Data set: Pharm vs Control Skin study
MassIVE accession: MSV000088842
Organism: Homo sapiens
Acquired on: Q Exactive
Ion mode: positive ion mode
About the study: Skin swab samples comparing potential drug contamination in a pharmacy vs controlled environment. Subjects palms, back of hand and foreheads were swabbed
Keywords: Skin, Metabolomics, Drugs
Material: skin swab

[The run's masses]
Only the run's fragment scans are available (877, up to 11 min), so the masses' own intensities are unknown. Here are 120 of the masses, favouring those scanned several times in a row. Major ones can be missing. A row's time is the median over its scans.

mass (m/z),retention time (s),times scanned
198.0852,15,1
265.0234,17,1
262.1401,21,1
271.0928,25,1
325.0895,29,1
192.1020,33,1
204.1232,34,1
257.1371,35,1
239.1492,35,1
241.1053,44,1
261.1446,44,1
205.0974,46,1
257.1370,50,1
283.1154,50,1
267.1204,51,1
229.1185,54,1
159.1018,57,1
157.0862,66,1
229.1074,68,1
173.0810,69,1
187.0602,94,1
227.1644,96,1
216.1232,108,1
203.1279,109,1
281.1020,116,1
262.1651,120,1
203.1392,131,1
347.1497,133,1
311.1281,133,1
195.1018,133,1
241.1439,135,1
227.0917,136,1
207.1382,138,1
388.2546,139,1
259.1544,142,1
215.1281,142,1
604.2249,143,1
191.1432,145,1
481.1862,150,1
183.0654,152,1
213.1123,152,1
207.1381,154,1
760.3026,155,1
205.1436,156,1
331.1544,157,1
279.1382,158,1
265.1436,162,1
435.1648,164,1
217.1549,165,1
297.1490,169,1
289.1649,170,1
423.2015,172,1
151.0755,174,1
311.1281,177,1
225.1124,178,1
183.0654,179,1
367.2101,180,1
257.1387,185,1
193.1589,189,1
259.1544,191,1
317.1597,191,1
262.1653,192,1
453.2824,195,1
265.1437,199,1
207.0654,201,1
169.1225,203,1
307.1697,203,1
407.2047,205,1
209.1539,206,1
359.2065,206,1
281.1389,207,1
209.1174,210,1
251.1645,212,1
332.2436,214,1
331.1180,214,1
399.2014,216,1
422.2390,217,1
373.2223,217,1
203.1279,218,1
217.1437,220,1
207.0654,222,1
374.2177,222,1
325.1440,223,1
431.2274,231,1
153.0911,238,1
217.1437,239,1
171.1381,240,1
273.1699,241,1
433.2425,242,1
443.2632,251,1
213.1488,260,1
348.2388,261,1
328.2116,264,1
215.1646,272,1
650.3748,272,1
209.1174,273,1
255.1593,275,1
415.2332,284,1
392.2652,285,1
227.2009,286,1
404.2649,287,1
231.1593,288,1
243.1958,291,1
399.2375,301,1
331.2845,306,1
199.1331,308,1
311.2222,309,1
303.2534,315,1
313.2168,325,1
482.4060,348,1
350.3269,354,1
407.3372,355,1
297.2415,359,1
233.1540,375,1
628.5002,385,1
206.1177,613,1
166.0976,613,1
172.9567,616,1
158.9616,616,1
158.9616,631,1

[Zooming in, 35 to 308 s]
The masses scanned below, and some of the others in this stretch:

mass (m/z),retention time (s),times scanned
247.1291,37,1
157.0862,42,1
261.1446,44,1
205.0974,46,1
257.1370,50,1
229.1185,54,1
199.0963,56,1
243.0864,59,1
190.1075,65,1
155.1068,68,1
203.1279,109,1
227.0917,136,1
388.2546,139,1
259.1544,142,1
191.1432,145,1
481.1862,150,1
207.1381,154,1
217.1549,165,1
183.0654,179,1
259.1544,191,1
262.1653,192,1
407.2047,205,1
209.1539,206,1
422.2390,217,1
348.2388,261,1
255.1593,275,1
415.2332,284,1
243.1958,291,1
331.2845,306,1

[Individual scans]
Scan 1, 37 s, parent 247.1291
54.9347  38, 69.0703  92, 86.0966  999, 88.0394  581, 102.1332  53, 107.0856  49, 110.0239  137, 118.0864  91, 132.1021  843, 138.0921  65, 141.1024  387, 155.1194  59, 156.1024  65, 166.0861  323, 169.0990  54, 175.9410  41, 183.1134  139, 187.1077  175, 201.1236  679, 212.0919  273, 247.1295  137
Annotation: Level 3: C10H18N2O5 | [M+H]+ | aspartylleucine or isomer | CC(C)CC(NC(=O)C(N)CC(=O)O)C(=O)O.
Annotated peaks:
  69.0703 C5H9+
  86.0966 C5H12N+
  88.0394 C3H6NO2+
  110.0239 C5H4NO2+
  132.1021 C6H14NO2+
  141.1024 C7H13N2O+
  156.1024 C8H14NO2+
  166.0861 C9H12NO2+
  183.1134 C9H15N2O2+
  187.1077 C8H15N2O3+
  201.1236 C9H17N2O3+
  212.0919 C10H14NO4+
  247.1295 precursor

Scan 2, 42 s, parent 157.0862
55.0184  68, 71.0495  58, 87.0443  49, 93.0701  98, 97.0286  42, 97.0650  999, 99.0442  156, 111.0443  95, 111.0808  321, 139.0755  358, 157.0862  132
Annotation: The ion is C8H13O3+.
Annotated peaks:
  55.0184 C3H3O+
  71.0495 C4H7O+
  87.0443 C4H7O2+
  93.0701 C7H9+
  97.0286 C5H5O2+
  97.0650 C6H9O+
  99.0442 C5H7O2+
  111.0443 C6H7O2+
  111.0808 C7H11O+
  139.0755 C8H11O2+
  157.0862 precursor

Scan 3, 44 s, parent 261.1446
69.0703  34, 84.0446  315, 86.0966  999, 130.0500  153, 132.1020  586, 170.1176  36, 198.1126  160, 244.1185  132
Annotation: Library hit: gamma-Glutamylleucine; C11H20N2O5; [M+H]+; CC(C)CC(NC(=O)CCC(N)C(=O)O)C(=O)O. A positional isomer or stereoisomer could give the same spectrum.
Annotated peaks:
  84.0446 C4H6NO+
  86.0966 C5H12N+
  130.0500 C5H8NO3+
  132.1020 C6H14NO2+
  170.1176 C9H16NO2+
  198.1126 C10H16NO3+
  244.1185 C11H18NO5+

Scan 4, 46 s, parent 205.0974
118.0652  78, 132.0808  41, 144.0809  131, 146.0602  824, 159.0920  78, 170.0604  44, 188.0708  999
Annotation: C11H12N2O2, seen as [M+H]+. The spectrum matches Tryptophan, NC(Cc1c[nH]c2ccccc12)C(=O)O (MSI level 2). The isomer O=C(O)CNCc1c[nH]c2ccccc12 fits about as well.
Annotated peaks:
  118.0652 C8H8N+
  132.0808 C9H10N+
  144.0809 C10H10N+
  146.0602 C9H8NO+
  159.0920 C10H11N2+
  170.0604 C11H8NO+
  188.0708 C11H10NO2+

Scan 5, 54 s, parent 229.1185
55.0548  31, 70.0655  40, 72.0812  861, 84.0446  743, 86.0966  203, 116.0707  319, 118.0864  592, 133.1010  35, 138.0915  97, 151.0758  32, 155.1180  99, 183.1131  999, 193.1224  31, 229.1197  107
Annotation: The ion is C10H17N2O4+.
Annotated peaks:
  70.0655 C4H8N+
  72.0812 C4H10N+
  84.0446 C4H6NO+
  86.0966 C5H12N+
  116.0707 C5H10NO2+
  118.0864 C5H12NO2+
  138.0915 C8H12NO+
  155.1180 C8H15N2O+
  183.1131 C9H15N2O2+
  229.1197 precursor
Ranked candidates for C10H16N2O4 [M+H]+:
  Pyroglutamylvaline, CC(C)C(NC(=O)C1CCC(=O)N1)C(=O)O, p=29%
  3-(3,6-dioxo-5-propan-2-ylpiperazin-2-yl)propanoic acid, CC(C)C1NC(=O)C(CCC(=O)O)NC1=O, p=7%
  not listed, p=64%

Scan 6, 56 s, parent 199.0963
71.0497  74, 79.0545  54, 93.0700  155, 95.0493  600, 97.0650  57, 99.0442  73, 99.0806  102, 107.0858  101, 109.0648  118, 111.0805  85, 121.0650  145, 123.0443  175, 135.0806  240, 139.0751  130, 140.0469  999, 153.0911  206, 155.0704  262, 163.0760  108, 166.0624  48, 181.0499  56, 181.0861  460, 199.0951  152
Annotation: The ion is C10H15O4+. Another ion of the same compound would help confirm this.
Annotated peaks:
  71.0497 C4H7O+
  79.0545 C6H7+
  93.0700 C7H9+
  95.0493 C6H7O+
  97.0650 C6H9O+
  99.0442 C5H7O2+
  99.0806 C6H11O+
  107.0858 C8H11+
  109.0648 C7H9O+
  111.0805 C7H11O+
  121.0650 C8H9O+
  123.0443 C7H7O2+
  135.0806 C9H11O+
  139.0751 C8H11O2+
  140.0469 C7H8O3+•
  153.0911 C9H13O2+
  155.0704 C8H11O3+
  163.0760 C10H11O2+
  181.0861 C10H13O3+
  199.0951 precursor

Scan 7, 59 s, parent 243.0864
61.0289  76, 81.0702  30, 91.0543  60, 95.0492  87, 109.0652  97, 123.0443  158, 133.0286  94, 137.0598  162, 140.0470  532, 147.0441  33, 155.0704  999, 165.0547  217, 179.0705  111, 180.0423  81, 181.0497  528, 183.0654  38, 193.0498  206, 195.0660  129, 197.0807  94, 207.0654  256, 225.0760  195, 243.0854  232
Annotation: Likely formula C11H14O6 ([M+H]+, ion C11H15O6+).
Annotated peaks:
  61.0289 C2H5O2+
  91.0543 C7H7+
  95.0492 C6H7O+
  109.0652 C7H9O+
  123.0443 C7H7O2+
  133.0286 C8H5O2+
  137.0598 C8H9O2+
  140.0470 C7H8O3+•
  155.0704 C8H11O3+
  165.0547 C9H9O3+
  179.0705 C10H11O3+
  181.0497 C9H9O4+
  193.0498 C10H9O4+
  195.0660 C10H11O4+
  197.0807 C10H13O4+
  207.0654 C11H11O4+
  225.0760 C11H13O5+
  243.0854 precursor
Ranked candidates for C11H14O6 [M+H]+:
  2,3-dihydroxy-1-(4-hydroxy-3,5-dimethoxyphenyl)propan-1-one, COc1cc(C(=O)C(O)CO)cc(OC)c1O, p=48%
  methyl 2-hydroxy-2-(4-hydroxy-3,5-dimethoxyphenyl)acetate, COC(=O)C(O)c1cc(OC)c(O)c(OC)c1, p=4%
  not listed, p=48%

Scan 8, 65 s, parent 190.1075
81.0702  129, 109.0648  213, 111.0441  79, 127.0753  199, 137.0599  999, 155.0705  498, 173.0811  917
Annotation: The ion is C8H16NO4+.
Annotated peaks:
  81.0702 C6H9+
  109.0648 C7H9O+
  111.0441 C6H7O2+
  127.0753 C7H11O2+
  137.0599 C8H9O2+
  155.0705 C8H11O3+
  173.0811 C8H13O4+

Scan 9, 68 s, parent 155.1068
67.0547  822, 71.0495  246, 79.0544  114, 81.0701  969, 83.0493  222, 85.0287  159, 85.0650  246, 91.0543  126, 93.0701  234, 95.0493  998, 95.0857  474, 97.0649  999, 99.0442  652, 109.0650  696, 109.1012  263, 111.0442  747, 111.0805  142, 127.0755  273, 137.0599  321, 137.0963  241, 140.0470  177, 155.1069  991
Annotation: The ion is C9H15O2+.
Annotated peaks:
  67.0547 C5H7+
  71.0495 C4H7O+
  79.0544 C6H7+
  81.0701 C6H9+
  83.0493 C5H7O+
  85.0287 C4H5O2+
  85.0650 C5H9O+
  91.0543 C7H7+
  93.0701 C7H9+
  95.0493 C6H7O+
  95.0857 C7H11+
  97.0649 C6H9O+
  99.0442 C5H7O2+
  109.0650 C7H9O+
  109.1012 C8H13+
  111.0442 C6H7O2+
  111.0805 C7H11O+
  127.0755 C7H11O2+
  137.0963 C9H13O+
  155.1069 precursor

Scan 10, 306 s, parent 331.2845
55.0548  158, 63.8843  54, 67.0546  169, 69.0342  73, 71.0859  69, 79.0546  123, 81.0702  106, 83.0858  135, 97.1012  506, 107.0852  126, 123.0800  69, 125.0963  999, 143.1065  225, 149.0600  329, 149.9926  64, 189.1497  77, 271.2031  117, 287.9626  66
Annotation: Likely formula C19H38O4 ([M+H]+, ion C19H39O4+). Class: Fatty Acyls.
Annotated peaks:
  55.0548 C4H7+
  67.0546 C5H7+
  69.0342 C4H5O+
  71.0859 C5H11+
  79.0546 C6H7+
  81.0702 C6H9+
  83.0858 C6H11+
  97.1012 C7H13+
  107.0852 C8H11+
  125.0963 C8H13O+
  143.1065 C8H15O2+
  189.1497 C10H21O3+

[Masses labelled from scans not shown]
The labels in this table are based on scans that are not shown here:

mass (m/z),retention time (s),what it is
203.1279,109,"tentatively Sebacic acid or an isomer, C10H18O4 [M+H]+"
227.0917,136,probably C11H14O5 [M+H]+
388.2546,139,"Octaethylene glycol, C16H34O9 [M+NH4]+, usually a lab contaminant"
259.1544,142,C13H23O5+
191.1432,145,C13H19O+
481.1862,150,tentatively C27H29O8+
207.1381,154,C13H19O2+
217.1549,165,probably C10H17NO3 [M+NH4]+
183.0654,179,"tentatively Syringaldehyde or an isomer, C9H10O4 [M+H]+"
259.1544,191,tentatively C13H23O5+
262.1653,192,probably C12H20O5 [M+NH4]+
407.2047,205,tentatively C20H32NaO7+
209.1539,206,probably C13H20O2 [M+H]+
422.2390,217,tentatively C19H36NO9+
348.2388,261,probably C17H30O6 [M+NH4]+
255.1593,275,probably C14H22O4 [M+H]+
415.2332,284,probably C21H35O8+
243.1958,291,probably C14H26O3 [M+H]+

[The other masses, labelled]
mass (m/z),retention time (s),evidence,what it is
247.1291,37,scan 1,"tentatively aspartylleucine or an isomer, C10H18N2O5 [M+H]+"
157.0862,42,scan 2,C8H13O3+
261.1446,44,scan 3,"putatively gamma-Glutamylleucine or an isomer, C11H20N2O5 [M+H]+"
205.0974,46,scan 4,"putatively Tryptophan or an isomer, C11H12N2O2 [M+H]+"
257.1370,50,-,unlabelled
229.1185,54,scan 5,C10H17N2O4+
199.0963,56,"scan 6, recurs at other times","probably C10H15O4+ (perhaps background, or a peak's tail)"
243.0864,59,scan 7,probably C11H14O6 [M+H]+
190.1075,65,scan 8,C8H16NO4+
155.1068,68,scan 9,C9H15O2+
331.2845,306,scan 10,probably C19H38O4 [M+H]+